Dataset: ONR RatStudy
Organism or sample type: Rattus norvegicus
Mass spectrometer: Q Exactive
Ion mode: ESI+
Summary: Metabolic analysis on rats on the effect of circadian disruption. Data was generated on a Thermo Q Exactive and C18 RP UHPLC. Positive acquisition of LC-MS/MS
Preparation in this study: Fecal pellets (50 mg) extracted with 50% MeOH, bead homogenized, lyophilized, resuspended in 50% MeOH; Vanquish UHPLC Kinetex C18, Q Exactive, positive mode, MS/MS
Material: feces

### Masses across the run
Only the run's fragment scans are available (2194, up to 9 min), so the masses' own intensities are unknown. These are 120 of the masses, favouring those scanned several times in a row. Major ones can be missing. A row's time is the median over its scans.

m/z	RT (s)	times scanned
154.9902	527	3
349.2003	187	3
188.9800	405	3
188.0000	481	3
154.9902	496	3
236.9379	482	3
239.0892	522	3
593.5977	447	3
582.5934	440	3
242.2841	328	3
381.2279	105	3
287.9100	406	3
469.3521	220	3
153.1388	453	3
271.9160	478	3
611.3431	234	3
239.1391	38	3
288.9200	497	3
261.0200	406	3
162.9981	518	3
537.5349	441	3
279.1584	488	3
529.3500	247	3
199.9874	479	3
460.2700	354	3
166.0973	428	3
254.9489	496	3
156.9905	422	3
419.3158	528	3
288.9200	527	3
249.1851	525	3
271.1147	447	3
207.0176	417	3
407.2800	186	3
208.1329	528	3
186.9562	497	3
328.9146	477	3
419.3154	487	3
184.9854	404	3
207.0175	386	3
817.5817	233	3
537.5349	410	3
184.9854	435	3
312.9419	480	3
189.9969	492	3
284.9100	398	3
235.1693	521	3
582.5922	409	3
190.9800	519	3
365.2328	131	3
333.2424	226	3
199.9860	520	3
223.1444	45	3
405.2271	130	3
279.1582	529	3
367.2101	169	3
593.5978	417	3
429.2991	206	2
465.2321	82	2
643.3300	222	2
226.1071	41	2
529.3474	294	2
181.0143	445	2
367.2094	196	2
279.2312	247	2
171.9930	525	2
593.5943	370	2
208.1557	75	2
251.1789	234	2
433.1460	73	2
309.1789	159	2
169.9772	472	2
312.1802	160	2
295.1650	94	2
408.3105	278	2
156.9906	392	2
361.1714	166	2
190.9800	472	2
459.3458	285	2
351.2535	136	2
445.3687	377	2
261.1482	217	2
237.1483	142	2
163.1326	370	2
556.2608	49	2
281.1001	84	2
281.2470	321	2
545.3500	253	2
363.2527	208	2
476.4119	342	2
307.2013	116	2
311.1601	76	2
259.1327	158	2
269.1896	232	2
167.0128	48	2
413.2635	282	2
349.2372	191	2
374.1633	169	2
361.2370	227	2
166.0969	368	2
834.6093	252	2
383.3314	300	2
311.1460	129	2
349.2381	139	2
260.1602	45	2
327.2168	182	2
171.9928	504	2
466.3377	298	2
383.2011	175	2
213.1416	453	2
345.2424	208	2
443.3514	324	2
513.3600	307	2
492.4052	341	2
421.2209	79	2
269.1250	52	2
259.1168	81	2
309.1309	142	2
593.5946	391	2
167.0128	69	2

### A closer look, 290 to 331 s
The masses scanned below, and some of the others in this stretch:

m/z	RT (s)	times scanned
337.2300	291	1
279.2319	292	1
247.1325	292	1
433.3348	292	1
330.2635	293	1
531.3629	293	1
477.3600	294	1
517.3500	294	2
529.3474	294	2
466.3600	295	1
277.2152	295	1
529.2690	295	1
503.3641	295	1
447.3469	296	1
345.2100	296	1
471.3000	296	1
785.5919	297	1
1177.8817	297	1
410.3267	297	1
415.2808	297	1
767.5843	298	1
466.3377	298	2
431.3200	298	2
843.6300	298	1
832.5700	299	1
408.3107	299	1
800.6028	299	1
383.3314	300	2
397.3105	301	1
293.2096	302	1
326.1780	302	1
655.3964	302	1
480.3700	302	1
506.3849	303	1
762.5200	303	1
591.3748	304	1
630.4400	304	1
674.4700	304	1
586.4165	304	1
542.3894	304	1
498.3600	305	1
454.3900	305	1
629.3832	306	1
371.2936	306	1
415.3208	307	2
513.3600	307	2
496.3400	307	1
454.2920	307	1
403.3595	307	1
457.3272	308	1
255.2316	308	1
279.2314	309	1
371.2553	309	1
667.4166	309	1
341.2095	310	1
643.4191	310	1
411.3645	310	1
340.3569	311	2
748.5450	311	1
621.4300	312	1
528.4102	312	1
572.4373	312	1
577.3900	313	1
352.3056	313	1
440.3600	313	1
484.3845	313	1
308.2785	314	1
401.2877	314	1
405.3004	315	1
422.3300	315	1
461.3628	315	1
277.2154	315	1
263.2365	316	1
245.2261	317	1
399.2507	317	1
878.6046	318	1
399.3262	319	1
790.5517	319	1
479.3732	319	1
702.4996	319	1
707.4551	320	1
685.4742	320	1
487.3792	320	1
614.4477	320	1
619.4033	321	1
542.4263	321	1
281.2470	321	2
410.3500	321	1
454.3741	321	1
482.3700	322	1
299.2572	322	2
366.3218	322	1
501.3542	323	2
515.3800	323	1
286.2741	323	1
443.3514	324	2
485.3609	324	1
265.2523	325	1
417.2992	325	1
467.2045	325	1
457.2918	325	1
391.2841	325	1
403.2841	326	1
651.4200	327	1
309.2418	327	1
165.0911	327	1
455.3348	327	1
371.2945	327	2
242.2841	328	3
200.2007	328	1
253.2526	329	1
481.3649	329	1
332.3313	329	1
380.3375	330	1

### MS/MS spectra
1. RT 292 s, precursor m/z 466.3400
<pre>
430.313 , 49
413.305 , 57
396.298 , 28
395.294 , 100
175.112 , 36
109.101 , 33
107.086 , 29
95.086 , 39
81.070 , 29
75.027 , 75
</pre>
By mass alone: 109.101 C8H13+, 107.086 C8H11+, 95.086 C7H11+, 81.070 C6H9+. Formula: undetermined. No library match.

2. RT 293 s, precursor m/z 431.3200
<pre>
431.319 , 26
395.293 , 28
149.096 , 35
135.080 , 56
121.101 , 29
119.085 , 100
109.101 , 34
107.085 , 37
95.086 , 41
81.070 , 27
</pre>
By mass alone: 119.085 C9H11+, 109.101 C8H13+, 107.085 C8H11+, 95.086 C7H11+, 81.070 C6H9+. Formula: undetermined. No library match.

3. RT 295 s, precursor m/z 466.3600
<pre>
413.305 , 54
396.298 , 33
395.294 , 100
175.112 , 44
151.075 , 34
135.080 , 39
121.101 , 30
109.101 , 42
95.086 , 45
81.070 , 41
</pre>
By mass alone: 109.101 C8H13+, 95.086 C7H11+, 81.070 C6H9+. Formula: undetermined. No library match.

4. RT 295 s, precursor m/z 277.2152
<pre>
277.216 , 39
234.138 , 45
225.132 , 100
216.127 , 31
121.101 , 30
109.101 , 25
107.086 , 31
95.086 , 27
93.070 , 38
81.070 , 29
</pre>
Composition C18H29O2+; not identified further.
Annotated peaks:
81.070 = C6H9+
93.070 = C7H9+
95.086 = C7H11+
107.086 = C8H11+
109.101 = C8H13+
277.216 = C18H29O2+ precursor

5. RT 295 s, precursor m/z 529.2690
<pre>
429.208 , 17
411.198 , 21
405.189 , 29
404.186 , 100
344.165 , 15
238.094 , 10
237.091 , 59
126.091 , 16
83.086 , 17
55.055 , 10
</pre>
By mass alone: 83.086 C6H11+, 55.055 C4H7+. Formula: undetermined. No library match.

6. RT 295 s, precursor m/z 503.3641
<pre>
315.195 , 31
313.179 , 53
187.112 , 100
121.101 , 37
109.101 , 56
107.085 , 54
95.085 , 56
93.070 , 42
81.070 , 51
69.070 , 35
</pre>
By mass alone: 109.101 C8H13+, 107.085 C8H11+, 95.085 C7H11+, 93.070 C7H9+, 81.070 C6H9+, 69.070 C5H9+. Ranked ion formulas (unconfirmed): C31H52O3P+, score 0.10. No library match.

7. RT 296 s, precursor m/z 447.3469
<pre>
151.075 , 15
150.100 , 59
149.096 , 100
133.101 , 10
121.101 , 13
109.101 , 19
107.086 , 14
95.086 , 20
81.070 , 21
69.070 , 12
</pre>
By mass alone: 133.101 C10H13+, 109.101 C8H13+, 107.086 C8H11+, 95.086 C7H11+, 81.070 C6H9+, 69.070 C5H9+. Formula: undetermined. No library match.

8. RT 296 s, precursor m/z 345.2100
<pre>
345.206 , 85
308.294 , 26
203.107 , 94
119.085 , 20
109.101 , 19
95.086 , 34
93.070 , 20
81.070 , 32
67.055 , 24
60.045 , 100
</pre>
By mass alone: 119.085 C9H11+, 109.101 C8H13+, 95.086 C7H11+, 93.070 C7H9+, 81.070 C6H9+, 67.055 C5H7+, 60.045 C2H6NO+. Formula: undetermined. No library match.

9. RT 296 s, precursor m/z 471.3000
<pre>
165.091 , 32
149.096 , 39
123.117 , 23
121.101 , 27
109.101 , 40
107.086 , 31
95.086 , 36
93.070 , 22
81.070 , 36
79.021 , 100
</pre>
By mass alone: 123.117 C9H15+, 109.101 C8H13+, 107.086 C8H11+, 95.086 C7H11+, 93.070 C7H9+, 81.070 C6H9+. Formula: undetermined. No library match.

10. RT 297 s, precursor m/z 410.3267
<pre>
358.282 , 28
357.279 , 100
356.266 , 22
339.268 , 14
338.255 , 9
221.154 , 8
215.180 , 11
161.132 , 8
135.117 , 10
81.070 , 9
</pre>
Deoxycholic acid, C24H40O4, [M+NH4]+, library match (level 2). SMILES CC(CCC(=O)O)C1CCC2C3CCC4CC(O)CCC4(C)C3CC(O)C12C Could also be ChenoDeoxyCholic acid (CC(CCC(=O)O)C1CCC2C3C(O)CC4CC(O)CCC4(C)C3CCC12C).
Annotated peaks:
81.070 = C6H9+
135.117 = C10H15+
161.132 = C12H17+
215.180 = C16H23+
221.154 = C14H21O2+
339.268 = C24H35O+
357.279 = C24H37O2+

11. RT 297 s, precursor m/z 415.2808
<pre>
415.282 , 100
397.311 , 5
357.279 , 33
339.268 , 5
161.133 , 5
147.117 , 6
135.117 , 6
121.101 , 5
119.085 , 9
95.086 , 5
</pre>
Appears at about the same time as scan 10, and together they fit one molecule, C24H40O4, as [M+NH4]+ there and [M+Na]+ here. From this scan alone: Likely ChenoDeoxyCholic acid, CC(CCC(=O)O)C1CCC2C3C(O)CC4CC(O)CCC4(C)C3CCC12C or a close isomer (C24H40O4, [M+Na]+).
Annotated peaks:
95.086 = C7H11+
119.085 = C9H11+
135.117 = C10H15+
147.117 = C11H15+
161.133 = C12H17+
339.268 = C24H35O+
415.282 = C24H40NaO4+ precursor

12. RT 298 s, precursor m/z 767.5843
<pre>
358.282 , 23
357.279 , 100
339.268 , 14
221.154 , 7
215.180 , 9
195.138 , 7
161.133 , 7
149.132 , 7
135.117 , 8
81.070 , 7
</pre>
Tentatively CC(CCC(=O)OC1CCC2(C)C(CCC3C2CC(O)C2(C)C(C(C)CCC(=O)O)CCC32)C1)C1CCC2C3CCC4CC(O)CCC4(C)C3CC(O)C12C or a related isomer (C48H78O7, [M+H]+).
Annotated peaks:
81.070 = C6H9+
135.117 = C10H15+
149.132 = C11H17+
161.133 = C12H17+
195.138 = C12H19O2+
215.180 = C16H23+
221.154 = C14H21O2+
339.268 = C24H35O+
357.279 = C24H37O2+

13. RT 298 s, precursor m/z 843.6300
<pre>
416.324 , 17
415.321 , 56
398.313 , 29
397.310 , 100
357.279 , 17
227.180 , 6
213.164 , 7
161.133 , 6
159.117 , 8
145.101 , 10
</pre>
By mass alone: 161.133 C12H17+, 159.117 C12H15+, 145.101 C11H13+. Formula: undetermined. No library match.

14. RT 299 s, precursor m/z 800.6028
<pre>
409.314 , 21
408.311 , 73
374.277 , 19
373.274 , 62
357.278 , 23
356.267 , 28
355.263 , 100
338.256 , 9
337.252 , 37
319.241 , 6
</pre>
Ion formula probably C48H82NO8+. This ion alone may not settle the call.
Annotated peaks:
319.241 = C24H31+
337.252 = C24H33O+
355.263 = C24H35O2+
357.278 = C24H37O2+
373.274 = C24H37O3+
408.311 = C24H42NO4+

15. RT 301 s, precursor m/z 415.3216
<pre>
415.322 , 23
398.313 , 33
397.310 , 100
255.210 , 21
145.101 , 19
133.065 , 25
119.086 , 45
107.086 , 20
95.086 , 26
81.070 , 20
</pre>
C27H43O3+; most likely C27H46O5 as [M+H-2H2O]+. No structure assigned.
Annotated peaks:
81.070 = C6H9+
95.086 = C7H11+
107.086 = C8H11+
119.086 = C9H11+
133.065 = C9H9O+
145.101 = C11H13+
255.210 = C19H27+
397.310 = C27H41O2+
415.322 = C27H43O3+ precursor
Ranked candidates for C27H46O5 [M+H-2H2O]+:
trihydroxycholestanoic acid, CC(CCCC(C)C1CCC2C3C(O)CC4CC(O)CCC4(C)C3CC(O)C12C)C(=O)O (0.14)
none of these (0.86)

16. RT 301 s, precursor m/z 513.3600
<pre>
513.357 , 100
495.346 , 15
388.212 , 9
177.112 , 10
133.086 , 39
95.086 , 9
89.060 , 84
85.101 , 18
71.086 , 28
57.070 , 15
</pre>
Ion formula probably C32H49O5+. A better scan would help confirm this.
Annotated peaks:
57.070 = C4H9+
71.086 = C5H11+
85.101 = C6H13+
95.086 = C7H11+
495.346 = C32H47O4+
513.357 = C32H49O5+ precursor
Ranked candidates for C32H48O5 [M+H]+:
AKBA, CC(=O)OC1CCC2(C)C(CCC3(C)C2C(=O)C=C2C4C(C)C(C)CCC4(C)CCC23C)C1(C)C(=O)O (0.25)
none of these (0.75)

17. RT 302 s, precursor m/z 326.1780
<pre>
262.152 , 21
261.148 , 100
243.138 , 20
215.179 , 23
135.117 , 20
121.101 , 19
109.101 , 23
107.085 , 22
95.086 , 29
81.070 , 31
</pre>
Ranked ion formulas (unconfirmed): C17H28NO3S+, score 0.53. Assuming C17H28NO3S+: fragment formulas: 261.148 C16H21O3+, 243.138 C16H19O2+, 215.179 C16H23+, 135.117 C10H15+, 109.101 C8H13+, 107.085 C8H11+, 95.086 C7H11+, 81.070 C6H9+. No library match.

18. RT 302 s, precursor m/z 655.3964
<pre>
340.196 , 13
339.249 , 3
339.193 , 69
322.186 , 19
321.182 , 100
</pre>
Ion formula probably C40H56NaO6+.
Annotated peaks:
321.182 = C20H26NaO2+

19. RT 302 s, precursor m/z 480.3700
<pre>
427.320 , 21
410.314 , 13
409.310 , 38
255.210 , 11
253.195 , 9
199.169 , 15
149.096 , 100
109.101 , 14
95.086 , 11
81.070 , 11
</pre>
Ion formula probably C28H50NO5+. A better scan would help confirm this.
Annotated peaks:
81.070 = C6H9+
95.086 = C7H11+
109.101 = C8H13+
149.096 = C10H13O+
199.169 = C12H23O2+
253.195 = C19H25+
255.210 = C19H27+
409.310 = C28H41O2+
427.320 = C28H43O3+

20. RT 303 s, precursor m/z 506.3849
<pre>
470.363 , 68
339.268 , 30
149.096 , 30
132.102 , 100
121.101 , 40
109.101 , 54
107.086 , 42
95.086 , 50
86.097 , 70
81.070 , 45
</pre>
Tentatively Ile-CDCA, CCC(C)C(NC(=O)CCC(C)C1CCC2C3C(O)CC4CC(O)CCC4(C)C3CCC12C)C(=O)O or a related isomer (C30H51NO5, [M+H]+).
Annotated peaks:
81.070 = C6H9+
86.097 = C5H12N+
95.086 = C7H11+
107.086 = C8H11+
109.101 = C8H13+
132.102 = C6H14NO2+
149.096 = C10H13O+
470.363 = C30H48NO3+

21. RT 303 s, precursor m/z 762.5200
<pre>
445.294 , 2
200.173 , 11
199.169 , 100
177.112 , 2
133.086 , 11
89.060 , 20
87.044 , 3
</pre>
Likely CCCCCCCCCC(=O)OCCOCCOCCOCCOCCOCCOCCOCCOCCOCCOCCOCCOCCO (C36H72O15, [M+NH4]+).
Annotated peaks:
89.060 = C4H9O2+ from *CCOCCO
133.086 = C6H13O3+ from *CCOCCOCCO
199.169 = C12H23O2+ from *CCOC(=O)CCCCCCCCC
Ranked candidates for C36H72O15 [M+NH4]+:
CCCCCCCCCC(=O)OCCOCCOCCOCCOCCOCCOCCOCCOCCOCCOCCOCCOCCO (0.73)
none of these (0.27)

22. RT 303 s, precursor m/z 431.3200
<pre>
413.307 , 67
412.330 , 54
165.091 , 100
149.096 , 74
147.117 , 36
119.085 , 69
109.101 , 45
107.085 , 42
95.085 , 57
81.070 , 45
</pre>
By mass alone: 147.117 C11H15+, 119.085 C9H11+, 109.101 C8H13+, 107.085 C8H11+, 95.085 C7H11+, 81.070 C6H9+. Ranked ion formulas (unconfirmed): C24H47O4S+, score 0.19. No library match.

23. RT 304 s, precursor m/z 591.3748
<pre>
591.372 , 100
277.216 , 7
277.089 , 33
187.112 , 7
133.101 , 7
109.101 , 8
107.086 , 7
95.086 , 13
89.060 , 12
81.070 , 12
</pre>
Tentatively CCCCCCCCCC(=O)OCCOCCOCCOCCOCCOCCOCCOCCOCCO (C28H56O11, [M+Na]+). This ion alone may not settle the call.
Annotated peaks:
81.070 = C6H9+
89.060 = C4H9O2+
95.086 = C7H11+
107.086 = C8H11+
109.101 = C8H13+
133.101 = C10H13+
187.112 = C13H15O+
277.089 = C9H18NaO8+
277.216 = C18H29O2+
591.372 = C28H56NaO11+ precursor

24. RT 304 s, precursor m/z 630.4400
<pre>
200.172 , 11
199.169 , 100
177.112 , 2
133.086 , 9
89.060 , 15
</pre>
Likely CCCCCCCCCC(=O)OCCOCCOCCOCCOCCOCCOCCOCCOCCOCCO (C30H60O12, [M+NH4]+). Class: Fatty Acyls.
Annotated peaks:
89.060 = C4H9O2+ from *CCOCCO
133.086 = C6H13O3+ from *CCOCCOCCO
199.169 = C12H23O2+ from *CCOC(=O)CCCCCCCCC
Ranked candidates for C30H60O12 [M+NH4]+:
CCCCCCCCCC(=O)OCCOCCOCCOCCOCCOCCOCCOCCOCCOCCO (0.74)
none of these (0.26)

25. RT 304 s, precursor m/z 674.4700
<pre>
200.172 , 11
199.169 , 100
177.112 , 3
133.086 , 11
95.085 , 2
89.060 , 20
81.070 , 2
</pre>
Likely CCCCCCCCCC(=O)OCCOCCOCCOCCOCCOCCOCCOCCOCCOCCOCCO (C32H64O13, [M+NH4]+).
Annotated peaks:
89.060 = C4H9O2+ from *CCOCCO
133.086 = C6H13O3+ from *CCOCCOCCO
199.169 = C12H23O2+ from *CCOC(=O)CCCCCCCCC
Ranked candidates for C32H64O13 [M+NH4]+:
CCCCCCCCCC(=O)OCCOCCOCCOCCOCCOCCOCCOCCOCCOCCOCCO (0.75)
none of these (0.25)

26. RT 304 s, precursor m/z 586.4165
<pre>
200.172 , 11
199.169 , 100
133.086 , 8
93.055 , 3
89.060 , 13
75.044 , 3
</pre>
Appears at about the same time as scan 23, and together they fit one molecule, C28H56O11, as [M+Na]+ there and [M+NH4]+ here. Likely CCCCCCCCCC(=O)OCCOCCOCCOCCOCCOCCOCCOCCOCCO (C28H56O11, [M+NH4]+).
Annotated peaks:
89.060 = C4H9O2+ from *CCOCCO
133.086 = C6H13O3+ from *CCOCCOCCO
199.169 = C12H23O2+ from *CCOC(=O)CCCCCCCCC
Ranked candidates for C28H56O11 [M+NH4]+:
CCCCCCCCCC(=O)OCCOCCOCCOCCOCCOCCOCCOCCOCCO (0.72)
none of these (0.28)

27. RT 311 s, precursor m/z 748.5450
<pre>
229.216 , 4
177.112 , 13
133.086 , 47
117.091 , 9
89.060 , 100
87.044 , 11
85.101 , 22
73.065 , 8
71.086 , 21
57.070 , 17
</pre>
Tentatively CCCCCCCCCCOCCOCCOCCOCCOCCOCCOCCOCCOCCOCCOCCOCCOCCO or a related isomer (C36H74O14, [M+NH4]+).
Annotated peaks:
57.070 = C4H9+
71.086 = C5H11+
73.065 = C4H9O+
85.101 = C6H13+
87.044 = C4H7O2+
89.060 = C4H9O2+
117.091 = C6H13O2+
133.086 = C6H13O3+
177.112 = C8H17O4+
229.216 = C14H29O2+

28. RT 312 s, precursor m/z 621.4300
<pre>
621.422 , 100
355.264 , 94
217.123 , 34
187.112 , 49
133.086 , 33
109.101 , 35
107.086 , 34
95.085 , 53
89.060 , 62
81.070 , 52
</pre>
By mass alone: 109.101 C8H13+, 107.086 C8H11+, 95.085 C7H11+, 89.060 C4H9O2+, 81.070 C6H9+. Commonly read as 89.060 (polyethylene glycol unit), though other structures fit. Formula: undetermined. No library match.

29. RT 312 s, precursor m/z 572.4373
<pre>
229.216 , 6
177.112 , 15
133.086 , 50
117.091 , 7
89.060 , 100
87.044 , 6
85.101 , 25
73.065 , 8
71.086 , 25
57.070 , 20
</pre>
Tentatively CCCCCCCCCCOCCOCCOCCOCCOCCOCCOCCOCCOCCO or a related isomer (C28H58O10, [M+NH4]+).
Annotated peaks:
57.070 = C4H9+
71.086 = C5H11+
73.065 = C4H9O+
85.101 = C6H13+
87.044 = C4H7O2+
89.060 = C4H9O2+
117.091 = C6H13O2+
133.086 = C6H13O3+
177.112 = C8H17O4+
229.216 = C14H29O2+

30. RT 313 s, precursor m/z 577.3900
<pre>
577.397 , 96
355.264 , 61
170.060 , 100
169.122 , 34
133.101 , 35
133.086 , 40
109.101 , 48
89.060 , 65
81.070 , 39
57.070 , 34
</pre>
Appears at about the same time as scan 29, and together they fit one molecule, C28H58O10, as [M+NH4]+ there and [M+Na]+ here. Without that clue: By mass alone: 133.101 C10H13+, 109.101 C8H13+, 89.060 C4H9O2+, 81.070 C6H9+, 57.070 C4H9+. Commonly read as 89.060 (polyethylene glycol unit), though other structures fit. Formula: undetermined. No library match.

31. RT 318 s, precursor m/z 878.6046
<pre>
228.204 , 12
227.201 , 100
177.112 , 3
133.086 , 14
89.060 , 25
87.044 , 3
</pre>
Likely CCCCCCCCCCCC(=O)OCCOCCOCCOCCOCCOCCOCCOCCOCCOCCOCCOCCOCCOCCOCCO or a close isomer (C42H84O17, [M+NH4]+). Class: Fatty Acyls.
Annotated peaks:
89.060 = C4H9O2+
133.086 = C6H13O3+
227.201 = C14H27O2+

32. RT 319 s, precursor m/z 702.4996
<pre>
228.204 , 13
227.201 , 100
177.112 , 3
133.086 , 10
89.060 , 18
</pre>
Likely CCCCCCCCCCCC(=O)OCCOCCOCCOCCOCCOCCOCCOCCOCCOCCOCCO or a close isomer (C34H68O13, [M+NH4]+).
Annotated peaks:
89.060 = C4H9O2+
133.086 = C6H13O3+
227.201 = C14H27O2+

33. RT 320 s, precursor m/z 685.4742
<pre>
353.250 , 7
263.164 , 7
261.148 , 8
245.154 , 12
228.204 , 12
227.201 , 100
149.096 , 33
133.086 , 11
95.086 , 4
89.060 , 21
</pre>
Elutes with scan 32, and the two masses fit one molecule, C34H68O13, as [M+NH4]+ there and [M+H]+ here. Going by this scan only: By mass alone: 89.060 C4H9O2+. Commonly read as 89.060 (polyethylene glycol unit), though other structures fit. Ranked ion formulas (unconfirmed): C34H69O13+, score 0.33. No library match.

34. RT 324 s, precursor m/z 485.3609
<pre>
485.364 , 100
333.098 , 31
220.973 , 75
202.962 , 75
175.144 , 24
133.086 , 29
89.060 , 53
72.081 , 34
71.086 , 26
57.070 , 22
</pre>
Ion formula probably C31H49O4+. A better scan would help confirm this.

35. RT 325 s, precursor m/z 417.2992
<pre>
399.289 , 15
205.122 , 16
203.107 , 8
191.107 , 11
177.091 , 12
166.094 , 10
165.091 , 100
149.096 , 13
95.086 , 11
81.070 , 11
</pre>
Composition C26H41O4+; not identified further.
Annotated peaks:
81.070 = C6H9+
95.086 = C7H11+
149.096 = C10H13O+
165.091 = C10H13O2+
177.091 = C11H13O2+
191.107 = C12H15O2+
203.107 = C13H15O2+
205.122 = C13H17O2+
399.289 = C26H39O3+

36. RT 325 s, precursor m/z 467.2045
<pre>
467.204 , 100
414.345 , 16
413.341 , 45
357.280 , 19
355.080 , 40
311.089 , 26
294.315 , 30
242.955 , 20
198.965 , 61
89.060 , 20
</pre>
Ion formula probably C25H32NaO7+. This ion alone may not settle the call.
Annotated peaks:
355.080 = C17H16NaO7+
467.204 = C25H32NaO7+ precursor

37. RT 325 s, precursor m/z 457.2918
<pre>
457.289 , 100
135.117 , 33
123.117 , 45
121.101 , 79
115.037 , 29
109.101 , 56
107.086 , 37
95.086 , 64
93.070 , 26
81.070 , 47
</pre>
By mass alone: 135.117 C10H15+, 123.117 C9H15+, 109.101 C8H13+, 107.086 C8H11+, 95.086 C7H11+, 93.070 C7H9+, 81.070 C6H9+. Ranked ion formulas (unconfirmed): C28H41O5+, score 0.09. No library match.

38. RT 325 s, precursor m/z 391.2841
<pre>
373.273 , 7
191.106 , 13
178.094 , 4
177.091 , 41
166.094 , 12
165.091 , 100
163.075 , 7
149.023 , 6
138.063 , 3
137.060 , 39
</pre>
Ion formula probably C24H39O4+. This ion alone may not settle the call.
Annotated peaks:
137.060 = C8H9O2+
149.023 = C8H5O3+
163.075 = C10H11O2+
165.091 = C10H13O2+
177.091 = C11H13O2+
191.106 = C12H15O2+
373.273 = C24H37O3+

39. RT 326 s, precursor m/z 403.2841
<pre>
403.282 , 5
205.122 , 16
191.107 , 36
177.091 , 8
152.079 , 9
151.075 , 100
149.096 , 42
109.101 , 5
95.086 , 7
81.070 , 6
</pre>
Composition C25H39O4+; not identified further.
Annotated peaks:
81.070 = C6H9+
95.086 = C7H11+
109.101 = C8H13+
149.096 = C10H13O+
151.075 = C9H11O2+
177.091 = C11H13O2+
191.107 = C12H15O2+
205.122 = C13H17O2+
403.282 = C25H39O4+ precursor

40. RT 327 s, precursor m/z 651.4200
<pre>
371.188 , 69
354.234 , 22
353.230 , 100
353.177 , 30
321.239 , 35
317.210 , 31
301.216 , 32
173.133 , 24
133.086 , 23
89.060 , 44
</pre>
By mass alone: 173.133 C13H17+, 89.060 C4H9O2+. Commonly read as 89.060 (polyethylene glycol unit), though other structures fit. Formula: undetermined. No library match.

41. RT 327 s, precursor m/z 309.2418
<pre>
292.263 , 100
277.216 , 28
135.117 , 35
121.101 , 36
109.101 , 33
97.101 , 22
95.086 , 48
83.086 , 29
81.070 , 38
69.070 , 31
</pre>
Composition C19H33O3+; not identified further.
Annotated peaks:
69.070 = C5H9+
81.070 = C6H9+
83.086 = C6H11+
95.086 = C7H11+
97.101 = C7H13+
109.101 = C8H13+
135.117 = C10H15+
277.216 = C18H29O2+

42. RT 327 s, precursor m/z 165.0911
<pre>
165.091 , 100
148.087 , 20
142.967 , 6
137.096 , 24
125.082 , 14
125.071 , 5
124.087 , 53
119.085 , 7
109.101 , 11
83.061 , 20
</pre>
C10H13O2+; most likely C10H12O2 as [M+H]+. No structure assigned.

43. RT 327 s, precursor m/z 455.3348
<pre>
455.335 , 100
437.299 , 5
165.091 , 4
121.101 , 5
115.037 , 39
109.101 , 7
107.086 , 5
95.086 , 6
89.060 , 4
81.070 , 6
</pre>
Ion formula probably C24H48NaO6+. A better scan would help confirm this.
Annotated peaks:
81.070 = C6H9+
95.086 = C7H11+
107.086 = C8H11+
109.101 = C8H13+
115.037 = C3H8NaO3+
165.091 = C10H13O2+
455.335 = C24H48NaO6+ precursor

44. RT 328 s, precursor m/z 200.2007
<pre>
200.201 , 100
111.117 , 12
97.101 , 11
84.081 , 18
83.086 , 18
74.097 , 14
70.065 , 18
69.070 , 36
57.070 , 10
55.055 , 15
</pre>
Composition C12H26NO+; not identified further.
Annotated peaks:
55.055 = C4H7+
57.070 = C4H9+
69.070 = C5H9+
70.065 = C4H8N+
74.097 = C4H12N+
83.086 = C6H11+
84.081 = C5H10N+
97.101 = C7H13+
111.117 = C8H15+
200.201 = C12H26NO+ precursor

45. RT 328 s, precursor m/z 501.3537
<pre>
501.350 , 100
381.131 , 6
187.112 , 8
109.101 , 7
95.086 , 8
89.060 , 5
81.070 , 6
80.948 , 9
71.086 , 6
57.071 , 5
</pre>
By mass alone: 109.101 C8H13+, 95.086 C7H11+, 89.060 C4H9O2+, 81.070 C6H9+, 71.086 C5H11+, 57.071 C4H9+. Commonly read as 89.060 (polyethylene glycol unit), though other structures fit. Formula: undetermined. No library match.

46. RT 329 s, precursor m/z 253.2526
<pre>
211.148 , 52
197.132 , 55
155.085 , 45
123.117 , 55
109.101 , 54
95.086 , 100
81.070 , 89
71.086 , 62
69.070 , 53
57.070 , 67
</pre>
Composition C17H33O+; not identified further.
Annotated peaks:
57.070 = C4H9+
69.070 = C5H9+
71.086 = C5H11+
81.070 = C6H9+
95.086 = C7H11+
109.101 = C8H13+
123.117 = C9H15+

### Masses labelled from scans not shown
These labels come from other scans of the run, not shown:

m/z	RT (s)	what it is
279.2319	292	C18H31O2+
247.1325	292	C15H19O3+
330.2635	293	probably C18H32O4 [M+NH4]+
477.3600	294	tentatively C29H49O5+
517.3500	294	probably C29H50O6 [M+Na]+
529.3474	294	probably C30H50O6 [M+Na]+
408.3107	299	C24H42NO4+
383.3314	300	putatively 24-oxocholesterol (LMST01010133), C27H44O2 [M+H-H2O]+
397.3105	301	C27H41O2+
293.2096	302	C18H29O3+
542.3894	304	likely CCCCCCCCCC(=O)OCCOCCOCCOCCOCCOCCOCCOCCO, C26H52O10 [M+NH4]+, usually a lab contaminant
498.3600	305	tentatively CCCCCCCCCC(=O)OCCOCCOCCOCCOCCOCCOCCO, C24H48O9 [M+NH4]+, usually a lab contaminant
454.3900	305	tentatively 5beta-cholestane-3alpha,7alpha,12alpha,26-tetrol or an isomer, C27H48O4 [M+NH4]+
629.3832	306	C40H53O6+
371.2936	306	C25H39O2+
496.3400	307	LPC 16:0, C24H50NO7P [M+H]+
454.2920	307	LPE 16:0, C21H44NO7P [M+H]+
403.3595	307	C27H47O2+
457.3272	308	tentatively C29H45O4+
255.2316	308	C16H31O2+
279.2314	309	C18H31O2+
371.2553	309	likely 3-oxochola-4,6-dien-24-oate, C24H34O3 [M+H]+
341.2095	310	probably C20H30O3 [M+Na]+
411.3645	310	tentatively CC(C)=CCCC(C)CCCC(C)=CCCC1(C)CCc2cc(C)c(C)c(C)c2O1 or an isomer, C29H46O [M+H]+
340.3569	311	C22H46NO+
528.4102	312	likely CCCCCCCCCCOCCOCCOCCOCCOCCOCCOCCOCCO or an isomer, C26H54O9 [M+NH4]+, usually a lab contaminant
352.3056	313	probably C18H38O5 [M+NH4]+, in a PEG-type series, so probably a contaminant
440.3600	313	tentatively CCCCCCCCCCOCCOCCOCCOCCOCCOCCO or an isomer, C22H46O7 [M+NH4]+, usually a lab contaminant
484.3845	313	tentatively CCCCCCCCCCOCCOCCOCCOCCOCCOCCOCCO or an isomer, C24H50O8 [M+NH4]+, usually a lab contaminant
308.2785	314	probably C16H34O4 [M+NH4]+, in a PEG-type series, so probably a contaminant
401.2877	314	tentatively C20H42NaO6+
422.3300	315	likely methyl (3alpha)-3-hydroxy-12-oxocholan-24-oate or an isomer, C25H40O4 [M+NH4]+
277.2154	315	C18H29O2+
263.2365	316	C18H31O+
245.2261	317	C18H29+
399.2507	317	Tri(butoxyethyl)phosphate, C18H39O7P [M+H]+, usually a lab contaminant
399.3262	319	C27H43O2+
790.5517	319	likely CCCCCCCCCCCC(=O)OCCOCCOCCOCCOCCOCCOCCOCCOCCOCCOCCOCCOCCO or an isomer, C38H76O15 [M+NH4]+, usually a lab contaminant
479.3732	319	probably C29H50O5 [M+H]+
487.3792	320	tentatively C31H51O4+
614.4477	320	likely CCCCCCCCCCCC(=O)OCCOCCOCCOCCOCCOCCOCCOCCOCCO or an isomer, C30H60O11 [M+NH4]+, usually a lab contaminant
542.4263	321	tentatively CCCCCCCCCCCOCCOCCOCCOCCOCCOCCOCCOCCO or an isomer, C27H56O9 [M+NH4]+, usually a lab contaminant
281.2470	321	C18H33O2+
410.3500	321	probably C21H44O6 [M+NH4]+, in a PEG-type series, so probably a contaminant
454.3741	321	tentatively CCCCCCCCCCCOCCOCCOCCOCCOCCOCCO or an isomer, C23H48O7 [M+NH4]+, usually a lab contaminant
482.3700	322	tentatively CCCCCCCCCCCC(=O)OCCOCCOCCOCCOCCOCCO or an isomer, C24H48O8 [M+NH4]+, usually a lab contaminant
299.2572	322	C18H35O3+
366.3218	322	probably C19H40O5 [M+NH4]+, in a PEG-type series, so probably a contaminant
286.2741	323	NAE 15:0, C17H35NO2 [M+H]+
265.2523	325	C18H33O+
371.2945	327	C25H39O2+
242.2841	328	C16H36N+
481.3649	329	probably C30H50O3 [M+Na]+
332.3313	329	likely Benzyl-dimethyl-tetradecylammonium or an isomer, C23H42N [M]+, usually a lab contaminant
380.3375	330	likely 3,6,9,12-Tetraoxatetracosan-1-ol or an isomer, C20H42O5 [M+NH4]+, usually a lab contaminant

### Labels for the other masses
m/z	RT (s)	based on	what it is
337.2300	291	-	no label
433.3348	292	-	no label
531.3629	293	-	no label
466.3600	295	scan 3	no label
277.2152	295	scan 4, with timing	probably [M+H-2H2O]+ of the molecule that gives 330.2635 (C18H32O4)
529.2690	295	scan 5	no label
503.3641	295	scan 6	no label
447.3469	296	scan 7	no label
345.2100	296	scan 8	no label
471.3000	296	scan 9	no label
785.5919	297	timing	probably [2M+H]+ of the molecule that gives 410.3267 (putatively Deoxycholic acid or an isomer)
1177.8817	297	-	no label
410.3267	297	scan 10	putatively Deoxycholic acid or an isomer, C24H40O4 [M+NH4]+
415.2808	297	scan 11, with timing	likely ChenoDeoxyCholic acid or an isomer, C24H40O4 [M+Na]+, though it may just be [M+Na]+ of the molecule that gives 410.3267 (putatively Deoxycholic acid or an isomer)
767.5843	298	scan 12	tentatively CC(CCC(=O)OC1CCC2(C)C(CCC3C2CC(O)C2(C)C(C(C)CCC(=O)O)CCC32)C1)C1CCC2C3CCC4CC(O)CCC4(C)C3CC(O)C12C or an isomer, C48H78O7 [M+H]+
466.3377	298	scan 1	no label
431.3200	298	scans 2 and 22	no label
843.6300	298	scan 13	no label
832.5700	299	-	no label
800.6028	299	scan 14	tentatively C48H82NO8+
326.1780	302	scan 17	no label
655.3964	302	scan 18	tentatively C40H56NaO6+
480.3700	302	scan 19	tentatively C28H50NO5+
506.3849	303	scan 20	tentatively Ile-CDCA or an isomer, C30H51NO5 [M+H]+
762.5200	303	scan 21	likely CCCCCCCCCC(=O)OCCOCCOCCOCCOCCOCCOCCOCCOCCOCCOCCOCCOCCO, C36H72O15 [M+NH4]+, usually a lab contaminant
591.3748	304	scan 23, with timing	probably [M+Na]+ of the molecule that gives 586.4165 (likely CCCCCCCCCC(=O)OCCOCCOCCOCCOCCOCCOCCOCCOCCO), usually a lab contaminant
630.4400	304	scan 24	likely CCCCCCCCCC(=O)OCCOCCOCCOCCOCCOCCOCCOCCOCCOCCO, C30H60O12 [M+NH4]+, usually a lab contaminant
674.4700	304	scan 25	likely CCCCCCCCCC(=O)OCCOCCOCCOCCOCCOCCOCCOCCOCCOCCOCCO, C32H64O13 [M+NH4]+, usually a lab contaminant
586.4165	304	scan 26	likely CCCCCCCCCC(=O)OCCOCCOCCOCCOCCOCCOCCOCCOCCO, C28H56O11 [M+NH4]+, usually a lab contaminant
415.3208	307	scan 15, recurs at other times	probably C27H46O5 [M+H-2H2O]+ (perhaps background, or a peak's tail)
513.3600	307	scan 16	tentatively C32H49O5+
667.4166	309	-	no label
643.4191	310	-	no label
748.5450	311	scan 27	tentatively CCCCCCCCCCOCCOCCOCCOCCOCCOCCOCCOCCOCCOCCOCCOCCOCCO or an isomer, C36H74O14 [M+NH4]+, usually a lab contaminant
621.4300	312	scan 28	no label
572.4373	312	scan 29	tentatively CCCCCCCCCCOCCOCCOCCOCCOCCOCCOCCOCCOCCO or an isomer, C28H58O10 [M+NH4]+, usually a lab contaminant
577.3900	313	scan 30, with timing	probably [M+Na]+ of the molecule that gives 572.4373 (tentatively CCCCCCCCCCOCCOCCOCCOCCOCCOCCOCCOCCOCCO or an isomer), usually a lab contaminant
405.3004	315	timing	probably [M+H]+ of the molecule that gives 422.3300 (C25H40O4)
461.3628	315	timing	probably [M+H-H2O]+ of the molecule that gives 479.3732 (C29H50O5)
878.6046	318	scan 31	likely CCCCCCCCCCCC(=O)OCCOCCOCCOCCOCCOCCOCCOCCOCCOCCOCCOCCOCCOCCOCCO or an isomer, C42H84O17 [M+NH4]+, usually a lab contaminant
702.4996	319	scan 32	likely CCCCCCCCCCCC(=O)OCCOCCOCCOCCOCCOCCOCCOCCOCCOCCOCCO or an isomer, C34H68O13 [M+NH4]+, usually a lab contaminant
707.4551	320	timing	probably [M+Na]+ of the molecule that gives 702.4996 (C34H68O13), usually a lab contaminant
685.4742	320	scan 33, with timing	probably [M+H]+ of the molecule that gives 702.4996 (C34H68O13), usually a lab contaminant
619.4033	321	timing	probably [M+Na]+ of the molecule that gives 614.4477 (likely CCCCCCCCCCCC(=O)OCCOCCOCCOCCOCCOCCOCCOCCOCCO or an isomer), usually a lab contaminant
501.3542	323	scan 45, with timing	probably [M+Na]+ of the molecule that gives 479.3732 (C29H50O5)
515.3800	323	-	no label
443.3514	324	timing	probably [M+H-2H2O]+ of the molecule that gives 479.3732 (C29H50O5)
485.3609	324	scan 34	tentatively C31H49O4+
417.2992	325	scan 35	C26H41O4+
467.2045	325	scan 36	tentatively C25H32NaO7+
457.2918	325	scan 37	no label
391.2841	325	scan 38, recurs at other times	tentatively C24H39O4+ (perhaps background, or a peak's tail)
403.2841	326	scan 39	C25H39O4+
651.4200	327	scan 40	no label
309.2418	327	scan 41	C19H33O3+
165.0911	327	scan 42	probably C10H12O2 [M+H]+
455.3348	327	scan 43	tentatively C24H48NaO6+
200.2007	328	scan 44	C12H26NO+
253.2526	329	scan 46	C17H33O+

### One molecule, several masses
- At 293 s, 2 masses probably come from one molecule, C18H32O4: 330.2635 [M+NH4]+ and 277.2152 [M+H-2H2O]+.
- At 297 s, 2 masses probably come from one molecule, putatively Deoxycholic acid or an isomer (C24H40O4): 410.3267 [M+NH4]+ and 785.5919 [2M+H]+.
- At 304 s, 2 masses probably come from one molecule, likely CCCCCCCCCC(=O)OCCOCCOCCOCCOCCOCCOCCOCCOCCO (C28H56O11), usually a lab contaminant: 586.4165 [M+NH4]+ and 591.3748 [M+Na]+.
- At 312 s, 2 masses probably come from one molecule, tentatively CCCCCCCCCCOCCOCCOCCOCCOCCOCCOCCOCCOCCO or an isomer (C28H58O10), usually a lab contaminant: 572.4373 [M+NH4]+ and 577.3900 [M+Na]+.
- At 315 s, 2 masses probably come from one molecule, likely methyl (3alpha)-3-hydroxy-12-oxocholan-24-oate or an isomer (C25H40O4): 422.3300 [M+NH4]+ and 405.3004 [M+H]+.
- At 319 s, 4 masses probably come from one molecule, C29H50O5: 479.3732 [M+H]+, 501.3542 [M+Na]+, 461.3628 [M+H-H2O]+ and 443.3514 [M+H-2H2O]+.
- At 319 s, 3 masses probably come from one molecule, likely CCCCCCCCCCCC(=O)OCCOCCOCCOCCOCCOCCOCCOCCOCCOCCOCCO or an isomer (C34H68O13), usually a lab contaminant: 702.4996 [M+NH4]+, 685.4742 [M+H]+ and 707.4551 [M+Na]+.
- At 320 s, 2 masses probably come from one molecule, likely CCCCCCCCCCCC(=O)OCCOCCOCCOCCOCCOCCOCCOCCOCCO or an isomer (C30H60O11), usually a lab contaminant: 614.4477 [M+NH4]+ and 619.4033 [M+Na]+.